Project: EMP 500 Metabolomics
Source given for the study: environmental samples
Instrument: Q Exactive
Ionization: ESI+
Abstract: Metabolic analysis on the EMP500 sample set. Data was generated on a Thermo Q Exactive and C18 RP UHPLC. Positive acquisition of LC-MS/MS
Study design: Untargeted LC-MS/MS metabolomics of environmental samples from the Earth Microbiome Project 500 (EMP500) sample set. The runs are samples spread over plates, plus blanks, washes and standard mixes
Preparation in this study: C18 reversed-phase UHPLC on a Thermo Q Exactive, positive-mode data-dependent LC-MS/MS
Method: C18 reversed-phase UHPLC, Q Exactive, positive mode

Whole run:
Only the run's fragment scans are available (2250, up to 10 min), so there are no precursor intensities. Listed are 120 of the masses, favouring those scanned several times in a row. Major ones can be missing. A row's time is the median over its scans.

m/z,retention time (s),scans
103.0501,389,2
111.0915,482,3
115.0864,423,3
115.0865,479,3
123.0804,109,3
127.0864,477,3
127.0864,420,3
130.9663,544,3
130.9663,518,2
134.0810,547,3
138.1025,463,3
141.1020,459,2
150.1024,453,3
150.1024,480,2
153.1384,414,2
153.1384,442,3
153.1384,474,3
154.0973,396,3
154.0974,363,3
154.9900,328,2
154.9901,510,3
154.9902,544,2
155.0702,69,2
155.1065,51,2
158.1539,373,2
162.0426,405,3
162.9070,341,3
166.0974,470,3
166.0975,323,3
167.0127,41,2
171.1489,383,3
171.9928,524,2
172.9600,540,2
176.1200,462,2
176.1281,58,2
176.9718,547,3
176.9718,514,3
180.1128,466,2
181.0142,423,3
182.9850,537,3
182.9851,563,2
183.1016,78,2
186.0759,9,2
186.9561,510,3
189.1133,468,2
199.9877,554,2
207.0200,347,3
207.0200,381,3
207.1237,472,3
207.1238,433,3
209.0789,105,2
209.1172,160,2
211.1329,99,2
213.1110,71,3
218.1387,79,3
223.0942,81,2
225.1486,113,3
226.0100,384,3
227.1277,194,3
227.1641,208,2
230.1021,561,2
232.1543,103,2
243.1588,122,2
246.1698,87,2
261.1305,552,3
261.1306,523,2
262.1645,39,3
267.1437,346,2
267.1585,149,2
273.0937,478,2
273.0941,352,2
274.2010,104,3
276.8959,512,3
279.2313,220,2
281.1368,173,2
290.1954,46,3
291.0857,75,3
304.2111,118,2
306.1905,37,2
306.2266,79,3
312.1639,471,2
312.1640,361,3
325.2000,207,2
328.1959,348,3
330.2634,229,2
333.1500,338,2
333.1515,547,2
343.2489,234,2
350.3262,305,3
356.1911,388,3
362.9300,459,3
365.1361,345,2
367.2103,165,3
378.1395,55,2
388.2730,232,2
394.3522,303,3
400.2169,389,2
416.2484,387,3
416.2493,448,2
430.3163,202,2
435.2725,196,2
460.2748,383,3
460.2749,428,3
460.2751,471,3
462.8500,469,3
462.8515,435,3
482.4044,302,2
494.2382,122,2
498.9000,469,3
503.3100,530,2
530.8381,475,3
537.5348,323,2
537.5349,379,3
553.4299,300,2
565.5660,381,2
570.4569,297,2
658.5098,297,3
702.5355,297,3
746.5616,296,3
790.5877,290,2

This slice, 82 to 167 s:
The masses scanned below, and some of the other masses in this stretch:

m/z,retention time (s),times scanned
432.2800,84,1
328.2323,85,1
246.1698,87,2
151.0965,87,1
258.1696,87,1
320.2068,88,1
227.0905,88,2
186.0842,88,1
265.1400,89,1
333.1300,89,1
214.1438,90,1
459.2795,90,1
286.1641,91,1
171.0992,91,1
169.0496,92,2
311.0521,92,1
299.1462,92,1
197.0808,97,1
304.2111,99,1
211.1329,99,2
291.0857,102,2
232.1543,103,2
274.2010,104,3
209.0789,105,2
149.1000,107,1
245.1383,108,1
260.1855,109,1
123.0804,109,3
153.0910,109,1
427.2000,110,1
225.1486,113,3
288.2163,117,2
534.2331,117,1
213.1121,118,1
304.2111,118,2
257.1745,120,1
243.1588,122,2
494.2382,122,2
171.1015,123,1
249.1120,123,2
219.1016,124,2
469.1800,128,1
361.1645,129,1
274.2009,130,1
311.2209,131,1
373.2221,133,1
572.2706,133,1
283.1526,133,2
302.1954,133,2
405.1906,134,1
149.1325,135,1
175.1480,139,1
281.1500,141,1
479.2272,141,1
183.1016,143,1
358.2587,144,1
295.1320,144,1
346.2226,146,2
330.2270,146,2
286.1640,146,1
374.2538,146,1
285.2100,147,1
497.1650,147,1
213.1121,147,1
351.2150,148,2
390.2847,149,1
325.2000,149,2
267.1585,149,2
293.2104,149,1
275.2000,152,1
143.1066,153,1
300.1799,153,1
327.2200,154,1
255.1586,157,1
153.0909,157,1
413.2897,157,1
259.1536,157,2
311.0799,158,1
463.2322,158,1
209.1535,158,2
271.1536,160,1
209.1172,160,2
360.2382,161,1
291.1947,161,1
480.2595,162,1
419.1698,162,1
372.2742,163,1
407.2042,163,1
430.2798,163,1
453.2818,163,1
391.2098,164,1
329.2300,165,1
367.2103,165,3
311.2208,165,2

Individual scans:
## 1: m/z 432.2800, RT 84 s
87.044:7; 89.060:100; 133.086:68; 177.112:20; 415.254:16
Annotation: [M+NH4]+ of C18H38O10, probably Nonaethylene glycol, OCCOCCOCCOCCOCCOCCOCCOCCOCCO. Likely class: Organooxygen compounds.
Possible structures for C18H38O10 [M+NH4]+ (probability):
  Nonaethylene glycol, OCCOCCOCCOCCOCCOCCOCCOCCOCCO: 0.88
  something else: 0.12
Peak formulas, by exact mass:
  87.044 = C4H7O2+
  89.060 = C4H9O2+ (*CCOCCO)
  133.086 = C6H13O3+ (*CCOCCOCCO)
  177.112 = C8H17O4+ (*CCOCCOCCOCCO)
  415.254 = C18H39O10+ (NH3 lost)

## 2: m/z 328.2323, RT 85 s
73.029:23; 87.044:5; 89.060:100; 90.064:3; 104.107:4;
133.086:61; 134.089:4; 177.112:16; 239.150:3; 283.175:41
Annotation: Tentatively CCOCCOCCOCCOCCOCCOCCO (C14H30O7, [M+NH4]+). Likely class: Organooxygen compounds.
Possible structures for C14H30O7 [M+NH4]+ (probability):
  CCOCCOCCOCCOCCOCCOCCO: 0.61
  something else: 0.39
Peak formulas, by exact mass:
  73.029 = C3H5O2+
  87.044 = C4H7O2+
  89.060 = C4H9O2+
  133.086 = C6H13O3+
  177.112 = C8H17O4+
  283.175 = C12H27O7+ (C2H7N lost)

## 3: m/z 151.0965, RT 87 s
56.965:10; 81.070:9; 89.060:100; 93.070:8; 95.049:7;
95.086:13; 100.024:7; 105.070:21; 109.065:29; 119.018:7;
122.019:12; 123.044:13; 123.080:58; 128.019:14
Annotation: Tentatively Triethylene glycol, OCCOCCOCCO (C6H14O4, [M+H]+). Some main peaks are unassigned, so the spectrum may be mixed.

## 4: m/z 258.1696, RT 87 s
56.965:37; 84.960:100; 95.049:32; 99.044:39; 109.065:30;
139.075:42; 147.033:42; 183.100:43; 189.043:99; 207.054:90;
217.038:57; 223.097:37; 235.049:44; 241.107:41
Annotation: Best ion formula, uncertain: C13H24NO4+. A better scan would help confirm this. Some main peaks are unassigned, so the spectrum may be mixed.

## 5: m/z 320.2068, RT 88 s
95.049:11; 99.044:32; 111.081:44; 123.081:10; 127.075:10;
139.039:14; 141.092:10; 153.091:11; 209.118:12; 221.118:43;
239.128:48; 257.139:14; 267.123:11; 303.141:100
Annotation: Likely formula C15H26O6 ([M+NH4]+, ion C15H30NO6+).
Peak formulas, by exact mass:
  95.049 = C6H7O+
  99.044 = C5H7O2+
  111.081 = C7H11O+
  123.081 = C8H11O+
  127.075 = C7H11O2+
  139.039 = C7H7O3+
  141.092 = C8H13O2+
  153.091 = C9H13O2+
  209.118 = C12H17O3+
  221.118 = C13H17O3+
  239.128 = C13H19O4+
  257.139 = C13H21O5+

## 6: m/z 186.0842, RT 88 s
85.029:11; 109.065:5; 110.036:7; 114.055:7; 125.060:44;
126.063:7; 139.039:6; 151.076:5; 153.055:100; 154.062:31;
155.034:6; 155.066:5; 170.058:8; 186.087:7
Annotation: Tentatively 3,4,5-Trimethoxyphenol, COc1cc(O)cc(OC)c1OC (C9H12O4, [M+H]+). The selected precursor is its M+1 isotope peak.

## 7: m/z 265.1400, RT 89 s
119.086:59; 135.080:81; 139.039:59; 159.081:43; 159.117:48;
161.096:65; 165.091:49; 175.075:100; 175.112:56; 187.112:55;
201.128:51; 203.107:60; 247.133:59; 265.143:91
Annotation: Unassigned.

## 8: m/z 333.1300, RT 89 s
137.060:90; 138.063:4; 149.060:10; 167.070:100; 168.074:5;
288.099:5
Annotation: Best ion formula, uncertain: C16H22NaO6+. Another ion of the same compound would help confirm this.
Peak formulas, by exact mass:
  137.060 = C8H9O2+
  149.060 = C9H9O2+
  167.070 = C9H11O3+

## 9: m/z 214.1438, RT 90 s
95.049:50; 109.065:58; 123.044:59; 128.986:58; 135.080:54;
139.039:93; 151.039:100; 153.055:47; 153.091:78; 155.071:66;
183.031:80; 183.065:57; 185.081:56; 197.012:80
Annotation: Best ion formula, uncertain: C11H20NO3+. Some main peaks are unassigned, so the spectrum may be mixed.

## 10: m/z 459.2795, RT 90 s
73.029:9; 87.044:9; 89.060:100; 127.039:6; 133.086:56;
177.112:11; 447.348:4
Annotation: Tentatively decaethylene glycol, OCCOCCOCCOCCOCCOCCOCCOCCOCCOCCO (C20H42O11, [M+H]+). Likely class: Organooxygen compounds.
Possible structures for C20H42O11 [M+H]+ (probability):
  decaethylene glycol, OCCOCCOCCOCCOCCOCCOCCOCCOCCOCCO: 0.67
  something else: 0.33
Peak formulas, by exact mass:
  73.029 = C3H5O2+
  87.044 = C4H7O2+
  89.060 = C4H9O2+
  127.039 = C6H7O3+
  133.086 = C6H13O3+
  177.112 = C8H17O4+

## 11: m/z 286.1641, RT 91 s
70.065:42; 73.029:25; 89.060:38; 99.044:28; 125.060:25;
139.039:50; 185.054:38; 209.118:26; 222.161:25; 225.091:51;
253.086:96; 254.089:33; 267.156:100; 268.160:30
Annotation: Best ion formula, uncertain: C14H24NO5+. A better scan would help confirm this.

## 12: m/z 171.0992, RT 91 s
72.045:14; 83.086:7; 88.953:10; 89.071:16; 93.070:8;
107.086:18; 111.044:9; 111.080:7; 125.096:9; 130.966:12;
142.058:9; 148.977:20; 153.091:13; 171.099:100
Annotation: Ion formula C7H16NaO3+; adduct and structure open. Another ion of the same compound would help confirm this.

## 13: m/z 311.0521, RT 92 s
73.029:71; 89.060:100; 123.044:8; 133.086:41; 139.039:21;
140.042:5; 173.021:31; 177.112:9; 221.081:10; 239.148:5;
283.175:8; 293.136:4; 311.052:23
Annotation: Ion formula C15H12NaO6+; adduct and structure open. Another ion of the same compound would help confirm this.

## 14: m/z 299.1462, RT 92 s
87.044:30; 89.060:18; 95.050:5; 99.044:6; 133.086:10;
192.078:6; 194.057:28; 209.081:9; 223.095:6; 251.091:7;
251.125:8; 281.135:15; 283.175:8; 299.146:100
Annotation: Likely formula C13H24O6 ([M+Na]+, ion C13H24NaO6+). A better scan would help confirm this.
Peak formulas, by exact mass:
  87.044 = C4H7O2+
  89.060 = C4H9O2+
  95.050 = C6H7O+
  99.044 = C5H7O2+
  133.086 = C6H13O3+
  251.125 = C12H20NaO4+ (CH4O2 lost)
  281.135 = C13H22NaO5+ (H2O lost)
  299.146 = precursor

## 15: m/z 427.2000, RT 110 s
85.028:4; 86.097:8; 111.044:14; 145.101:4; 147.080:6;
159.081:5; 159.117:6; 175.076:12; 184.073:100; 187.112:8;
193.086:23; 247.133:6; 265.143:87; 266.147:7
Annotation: Likely calcium adduct ion: CaC18H33N3O6+.

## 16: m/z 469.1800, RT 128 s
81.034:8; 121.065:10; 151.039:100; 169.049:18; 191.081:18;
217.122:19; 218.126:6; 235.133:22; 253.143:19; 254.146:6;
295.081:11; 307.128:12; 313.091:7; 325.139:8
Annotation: Candidate ion formulas, none certain: C21H29N2O10+, score 0.11. Precursor loses C6H10O5 to 307.128. Small ions: 121.065 C8H9O+, 81.034 C5H5O+.

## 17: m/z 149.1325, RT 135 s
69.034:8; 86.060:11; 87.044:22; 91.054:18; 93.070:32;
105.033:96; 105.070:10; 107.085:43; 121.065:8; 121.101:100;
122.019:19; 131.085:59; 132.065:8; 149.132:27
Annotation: Ion formula C11H17+; adduct and structure open.

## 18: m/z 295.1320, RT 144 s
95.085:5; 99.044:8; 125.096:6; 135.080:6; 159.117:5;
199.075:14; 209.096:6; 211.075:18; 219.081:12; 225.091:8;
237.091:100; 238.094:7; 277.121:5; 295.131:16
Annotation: Likely formula C19H18O3 ([M+H]+, ion C19H19O3+).
Possible structures for C19H18O3 [M+H]+ (probability):
  O=C1C=CCCc2ccc(O)c(c2)-c2cc(ccc2O)CC1: 0.07
  O=C1C=CCCCc2ccc(O)c(c2)-c2cc(ccc2O)C1: 0.04
  something else: 0.89
Peak formulas, by exact mass:
  95.085 = C7H11+
  99.044 = C5H7O2+
  125.096 = C8H13O+
  135.080 = C9H11O+
  159.117 = C12H15+
  199.075 = C13H11O2+ (C6H8O lost)
  209.096 = C15H13O+ (C4H6O2 lost)
  211.075 = C14H11O2+ (C5H8O lost)
  219.081 = C16H11O+ (C3H8O2 lost)
  225.091 = C15H13O2+ (C4H6O lost)
  237.091 = C16H13O2+ (C3H6O lost)
  277.121 = C19H17O2+ (H2O lost)
  295.131 = precursor

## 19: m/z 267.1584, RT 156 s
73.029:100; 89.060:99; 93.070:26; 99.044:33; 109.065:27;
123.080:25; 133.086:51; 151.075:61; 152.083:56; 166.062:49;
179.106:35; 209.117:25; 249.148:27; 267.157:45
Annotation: Ion formula C15H23O4+; adduct and structure open.
Peak formulas, by exact mass:
  73.029 = C3H5O2+
  93.070 = C7H9+
  99.044 = C5H7O2+
  109.065 = C7H9O+
  123.080 = C8H11O+
  151.075 = C9H11O2+
  152.083 = C9H12O2+•
  166.062 = C9H10O3+•
  179.106 = C11H15O2+ (C4H8O2 lost)
  209.117 = C12H17O3+ (C3H6O lost)
  249.148 = C15H21O3+ (H2O lost)
  267.157 = precursor

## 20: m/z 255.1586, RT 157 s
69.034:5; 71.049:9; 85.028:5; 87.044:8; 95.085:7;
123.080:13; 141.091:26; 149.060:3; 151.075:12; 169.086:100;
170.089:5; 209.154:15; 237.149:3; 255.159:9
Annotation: Ion formula C14H23O4+; adduct and structure open.
Peak formulas, by exact mass:
  69.034 = C4H5O+
  71.049 = C4H7O+
  85.028 = C4H5O2+
  87.044 = C4H7O2+
  95.085 = C7H11+
  123.080 = C8H11O+
  141.091 = C8H13O2+
  151.075 = C9H11O2+
  169.086 = C9H13O3+ (C5H10O lost)
  209.154 = C13H21O2+ (CH2O2 lost)
  255.159 = precursor

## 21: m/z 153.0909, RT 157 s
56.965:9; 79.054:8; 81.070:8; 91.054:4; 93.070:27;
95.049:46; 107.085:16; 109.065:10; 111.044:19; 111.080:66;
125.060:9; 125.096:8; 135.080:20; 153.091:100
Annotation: Ion formula C9H13O2+; adduct and structure open.
Peak formulas, by exact mass:
  79.054 = C6H7+ (C3H6O2 lost)
  81.070 = C6H9+ (C3H4O2 lost)
  91.054 = C7H7+ (C2H6O2 lost)
  93.070 = C7H9+ (C2H4O2 lost)
  95.049 = C6H7O+ (C3H6O lost)
  107.085 = C8H11+ (CH2O2 lost)
  109.065 = C7H9O+ (C2H4O lost)
  111.044 = C6H7O2+ (C3H6 lost)
  111.080 = C7H11O+ (C2H2O lost)
  125.060 = C7H9O2+ (C2H4 lost)
  125.096 = C8H13O+ (CO lost)
  135.080 = C9H11O+ (H2O lost)
  153.091 = precursor

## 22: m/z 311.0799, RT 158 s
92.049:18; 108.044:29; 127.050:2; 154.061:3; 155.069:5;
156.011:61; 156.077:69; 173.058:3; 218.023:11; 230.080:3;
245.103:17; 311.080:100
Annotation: Sulfadimethoxine, C12H14N4O4S, [M+H]+, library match (level 2). SMILES c1(OC)nc(NS(=O)(=O)c2ccc(N)cc2)cc(OC)n1 The isomer Sulfadoxine (COc1ncnc(NS(=O)(=O)c2ccc(N)cc2)c1OC) fits about as well. Belongs to Benzenoids / Benzene and substituted derivatives.
Peak formulas, by exact mass:
  92.049 = C6H6N+
  108.044 = C6H6NO+
  127.050 = C5H7N2O2+
  154.061 = C6H8N3O2+
  156.011 = C6H6NO2S+
  156.077 = C6H10N3O2+
  218.023 = C6H8N3O4S+ (C6H7N lost)
  245.103 = C12H13N4O2+ (H2O2S lost)
  311.080 = precursor

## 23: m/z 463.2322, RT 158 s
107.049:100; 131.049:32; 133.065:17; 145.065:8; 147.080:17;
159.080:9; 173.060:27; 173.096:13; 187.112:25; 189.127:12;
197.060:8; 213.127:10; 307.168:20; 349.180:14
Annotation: Level 2: 2-[1,7-bis(4-hydroxyphenyl)heptan-3-yloxy]-6-(hydroxymethyl)oxane-3,4,5-triol | C25H34O8 | [M+H]+ | OCC1OC(OC(CCCCc2ccc(O)cc2)CCc2ccc(O)cc2)C(O)C(O)C1O Isomers are not excluded.
Peak formulas, by exact mass:
  107.049 = C7H7O+
  131.049 = C9H7O+
  133.065 = C9H9O+
  145.065 = C10H9O+
  147.080 = C10H11O+
  159.080 = C11H11O+
  173.060 = C11H9O2+
  173.096 = C12H13O+
  187.112 = C13H15O+
  189.127 = C13H17O+
  197.060 = C13H9O2+
  213.127 = C15H17O+
  349.180 = C23H25O3+

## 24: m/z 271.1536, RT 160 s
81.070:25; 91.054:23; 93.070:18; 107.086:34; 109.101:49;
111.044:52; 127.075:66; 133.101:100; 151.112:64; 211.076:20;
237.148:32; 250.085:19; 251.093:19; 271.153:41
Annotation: Ion formula C14H23O5+; adduct and structure open.
Peak formulas, by exact mass:
  81.070 = C6H9+
  91.054 = C7H7+
  93.070 = C7H9+
  107.086 = C8H11+
  109.101 = C8H13+
  111.044 = C6H7O2+
  127.075 = C7H11O2+
  133.101 = C10H13+
  151.112 = C10H15O+
  271.153 = precursor

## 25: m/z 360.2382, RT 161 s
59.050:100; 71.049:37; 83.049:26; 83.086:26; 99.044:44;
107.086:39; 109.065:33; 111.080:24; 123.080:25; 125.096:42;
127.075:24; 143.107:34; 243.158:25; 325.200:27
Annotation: Likely formula C18H30O6 ([M+NH4]+, ion C18H34NO6+).
Peak formulas, by exact mass:
  59.050 = C3H7O+
  71.049 = C4H7O+
  83.049 = C5H7O+
  83.086 = C6H11+
  99.044 = C5H7O2+
  107.086 = C8H11+
  109.065 = C7H9O+
  111.080 = C7H11O+
  123.080 = C8H11O+
  125.096 = C8H13O+
  127.075 = C7H11O2+
  143.107 = C8H15O2+
  243.158 = C13H23O4+
  325.200 = C18H29O5+ (H2O + NH3 lost)

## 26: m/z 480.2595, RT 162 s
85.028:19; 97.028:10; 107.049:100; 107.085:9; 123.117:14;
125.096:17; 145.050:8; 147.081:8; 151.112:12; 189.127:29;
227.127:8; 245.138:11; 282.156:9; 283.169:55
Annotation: Likely OCC1OC(OC(CCCCc2ccc(O)cc2)CCc2ccc(O)cc2)C(O)C(O)C1O or a close isomer (C25H34O8, [M+NH4]+). Likely class: Diarylheptanoids.
Peak formulas, by exact mass:
  85.028 = C4H5O2+
  97.028 = C5H5O2+
  107.049 = C7H7O+
  107.085 = C8H11+
  123.117 = C9H15+
  125.096 = C8H13O+
  145.050 = C6H9O4+
  147.081 = C10H11O+
  151.112 = C10H15O+
  189.127 = C13H17O+
  227.127 = C12H19O4+
  245.138 = C12H21O5+
  282.156 = C11H24NO7+
  283.169 = C19H23O2+

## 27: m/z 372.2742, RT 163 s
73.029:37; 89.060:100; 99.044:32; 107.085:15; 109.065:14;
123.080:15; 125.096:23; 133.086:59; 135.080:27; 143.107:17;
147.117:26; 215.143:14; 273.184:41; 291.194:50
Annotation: Best ion formula, uncertain: C20H38NO5+.
Peak formulas, by exact mass:
  73.029 = C3H5O2+
  99.044 = C5H7O2+
  107.085 = C8H11+
  109.065 = C7H9O+
  123.080 = C8H11O+
  125.096 = C8H13O+
  135.080 = C9H11O+
  143.107 = C8H15O2+
  147.117 = C11H15+
  273.184 = C18H25O2+
  291.194 = C18H27O3+

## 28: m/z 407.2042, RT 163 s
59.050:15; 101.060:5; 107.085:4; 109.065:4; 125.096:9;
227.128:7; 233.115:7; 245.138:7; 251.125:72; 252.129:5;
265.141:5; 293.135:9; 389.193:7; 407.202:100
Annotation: Likely formula C20H32O7 ([M+Na]+, ion C20H32NaO7+). A better scan would help confirm this.
Peak formulas, by exact mass:
  59.050 = C3H7O+
  101.060 = C5H9O2+
  107.085 = C8H11+
  109.065 = C7H9O+
  125.096 = C8H13O+
  227.128 = C12H19O4+
  233.115 = C12H18NaO3+
  245.138 = C12H21O5+
  251.125 = C12H20NaO4+
  265.141 = C13H22NaO4+
  293.135 = C14H22NaO5+
  389.193 = C20H30NaO6+ (H2O lost)
  407.202 = precursor

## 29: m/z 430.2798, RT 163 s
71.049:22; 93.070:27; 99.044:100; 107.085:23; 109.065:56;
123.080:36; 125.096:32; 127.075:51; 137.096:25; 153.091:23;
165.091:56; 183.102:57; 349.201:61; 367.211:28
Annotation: Best ion formula, uncertain: C22H40NO7+. Another ion of the same compound would help confirm this.
Peak formulas, by exact mass:
  71.049 = C4H7O+
  93.070 = C7H9+
  99.044 = C5H7O2+
  107.085 = C8H11+
  109.065 = C7H9O+
  123.080 = C8H11O+
  125.096 = C8H13O+
  127.075 = C7H11O2+
  137.096 = C9H13O+
  153.091 = C9H13O2+
  165.091 = C10H13O2+
  183.102 = C10H15O3+
  349.201 = C20H29O5+
  367.211 = C20H31O6+

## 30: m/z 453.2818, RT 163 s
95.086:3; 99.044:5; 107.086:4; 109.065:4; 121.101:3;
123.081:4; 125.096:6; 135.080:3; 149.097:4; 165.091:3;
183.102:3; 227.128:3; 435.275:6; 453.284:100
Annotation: Small ions: 149.097 C10H13O+, 125.096 C8H13O+, 123.081 C8H11O+, 121.101 C9H13+, 109.065 C7H9O+, 107.086 C8H11+, 99.044 C5H7O2+, 95.086 C7H11+.

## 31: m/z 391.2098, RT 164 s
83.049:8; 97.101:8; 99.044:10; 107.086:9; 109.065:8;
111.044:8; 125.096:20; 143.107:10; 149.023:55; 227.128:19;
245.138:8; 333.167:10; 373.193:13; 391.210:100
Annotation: Best ion formula, uncertain: C20H32NaO6+. A better scan would help confirm this.
Peak formulas, by exact mass:
  83.049 = C5H7O+
  97.101 = C7H13+
  99.044 = C5H7O2+
  107.086 = C8H11+
  109.065 = C7H9O+
  111.044 = C6H7O2+
  125.096 = C8H13O+
  143.107 = C8H15O2+
  149.023 = C8H5O3+
  227.128 = C12H19O4+
  245.138 = C12H21O5+
  333.167 = C17H26NaO5+ (C3H6O lost)
  391.210 = precursor

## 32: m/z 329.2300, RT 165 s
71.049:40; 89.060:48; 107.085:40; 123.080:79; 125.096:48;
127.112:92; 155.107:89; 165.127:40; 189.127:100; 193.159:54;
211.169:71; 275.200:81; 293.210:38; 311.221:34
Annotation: Likely formula C18H32O5 ([M+H]+, ion C18H33O5+).
Peak formulas, by exact mass:
  71.049 = C4H7O+
  107.085 = C8H11+
  123.080 = C8H11O+
  125.096 = C8H13O+
  127.112 = C8H15O+
  155.107 = C9H15O2+
  165.127 = C11H17O+
  193.159 = C13H21O+
  211.169 = C13H23O2+
  275.200 = C18H27O2+ (3 H2O lost)
  293.210 = C18H29O3+ (2 H2O lost)
  311.221 = C18H31O4+ (H2O lost)

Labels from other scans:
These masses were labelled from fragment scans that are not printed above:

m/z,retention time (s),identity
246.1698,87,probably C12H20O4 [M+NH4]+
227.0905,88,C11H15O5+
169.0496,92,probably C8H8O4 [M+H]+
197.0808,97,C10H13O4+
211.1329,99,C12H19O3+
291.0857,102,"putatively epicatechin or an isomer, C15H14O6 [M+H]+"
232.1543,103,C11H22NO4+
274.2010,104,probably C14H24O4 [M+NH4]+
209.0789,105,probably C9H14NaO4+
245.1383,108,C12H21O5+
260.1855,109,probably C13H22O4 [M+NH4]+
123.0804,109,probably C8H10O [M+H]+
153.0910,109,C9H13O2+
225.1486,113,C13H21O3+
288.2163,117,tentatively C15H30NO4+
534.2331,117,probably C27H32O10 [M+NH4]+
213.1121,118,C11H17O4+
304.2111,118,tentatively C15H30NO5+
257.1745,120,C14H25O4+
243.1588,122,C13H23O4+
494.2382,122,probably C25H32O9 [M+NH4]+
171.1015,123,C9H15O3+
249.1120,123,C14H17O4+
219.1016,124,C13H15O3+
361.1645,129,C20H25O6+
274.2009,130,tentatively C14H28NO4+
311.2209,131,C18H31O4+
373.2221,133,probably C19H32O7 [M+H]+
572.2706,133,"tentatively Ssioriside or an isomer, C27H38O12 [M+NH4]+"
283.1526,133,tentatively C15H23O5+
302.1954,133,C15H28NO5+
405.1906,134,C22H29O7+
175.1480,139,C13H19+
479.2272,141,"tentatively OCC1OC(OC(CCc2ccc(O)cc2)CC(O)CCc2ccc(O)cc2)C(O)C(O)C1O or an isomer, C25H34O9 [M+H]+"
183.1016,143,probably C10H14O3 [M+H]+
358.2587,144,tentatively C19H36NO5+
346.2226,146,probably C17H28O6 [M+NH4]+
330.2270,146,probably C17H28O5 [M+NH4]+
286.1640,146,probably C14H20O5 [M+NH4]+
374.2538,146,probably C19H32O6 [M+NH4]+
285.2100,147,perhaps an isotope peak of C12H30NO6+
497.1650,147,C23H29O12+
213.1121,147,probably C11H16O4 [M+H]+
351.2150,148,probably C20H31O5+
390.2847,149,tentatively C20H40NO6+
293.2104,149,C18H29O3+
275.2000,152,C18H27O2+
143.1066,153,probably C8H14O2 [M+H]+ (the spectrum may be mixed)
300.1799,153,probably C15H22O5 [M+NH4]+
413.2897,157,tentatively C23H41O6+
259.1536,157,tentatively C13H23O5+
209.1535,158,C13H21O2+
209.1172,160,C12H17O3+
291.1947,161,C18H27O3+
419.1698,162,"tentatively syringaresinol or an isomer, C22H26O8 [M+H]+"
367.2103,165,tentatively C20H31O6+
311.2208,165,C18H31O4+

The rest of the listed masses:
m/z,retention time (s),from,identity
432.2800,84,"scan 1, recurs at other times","likely Nonaethylene glycol, C18H38O10 [M+NH4]+, usually a lab contaminant (perhaps background, or a peak's tail)"
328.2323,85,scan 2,"tentatively CCOCCOCCOCCOCCOCCOCCO, C14H30O7 [M+NH4]+, usually a lab contaminant"
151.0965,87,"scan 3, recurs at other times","tentatively Triethylene glycol, C6H14O4 [M+H]+ (the spectrum may be mixed), usually a lab contaminant (perhaps background, or a peak's tail)"
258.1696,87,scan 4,tentatively C13H24NO4+ (the spectrum may be mixed)
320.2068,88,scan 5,probably C15H26O6 [M+NH4]+
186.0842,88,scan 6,perhaps an isotope peak of C9H13O4+
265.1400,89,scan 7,not assigned
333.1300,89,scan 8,tentatively C16H22NaO6+
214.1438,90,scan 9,tentatively C11H20NO3+ (the spectrum may be mixed)
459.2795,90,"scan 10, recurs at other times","tentatively decaethylene glycol, C20H42O11 [M+H]+, usually a lab contaminant (perhaps background, or a peak's tail)"
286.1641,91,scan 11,tentatively C14H24NO5+
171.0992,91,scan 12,probably C7H16NaO3+
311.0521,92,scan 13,probably C15H12NaO6+
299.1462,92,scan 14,probably C13H24O6 [M+Na]+
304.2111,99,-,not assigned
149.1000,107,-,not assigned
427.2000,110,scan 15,probably a calcium adduct ion
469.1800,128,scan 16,not assigned
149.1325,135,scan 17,probably C11H17+
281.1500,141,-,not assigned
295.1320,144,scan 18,probably C19H18O3 [M+H]+
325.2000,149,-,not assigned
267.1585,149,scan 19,C15H23O4+
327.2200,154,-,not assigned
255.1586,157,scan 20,C14H23O4+
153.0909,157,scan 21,C9H13O2+
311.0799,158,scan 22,"putatively Sulfadimethoxine or an isomer, C12H14N4O4S [M+H]+, often an added standard"
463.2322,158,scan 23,"putatively 2-[1,7-bis(4-hydroxyphenyl)heptan-3-yloxy]-6-(hydroxymethyl)oxane-3,4,5-triol or an isomer, C25H34O8 [M+H]+"
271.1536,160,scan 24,C14H23O5+
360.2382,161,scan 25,probably C18H30O6 [M+NH4]+
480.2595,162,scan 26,"likely OCC1OC(OC(CCCCc2ccc(O)cc2)CCc2ccc(O)cc2)C(O)C(O)C1O or an isomer, C25H34O8 [M+NH4]+"
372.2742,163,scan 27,tentatively C20H38NO5+
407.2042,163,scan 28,probably C20H32O7 [M+Na]+
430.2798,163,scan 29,tentatively C22H40NO7+
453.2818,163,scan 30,not assigned
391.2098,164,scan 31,tentatively C20H32NaO6+
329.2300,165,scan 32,probably C18H32O5 [M+H]+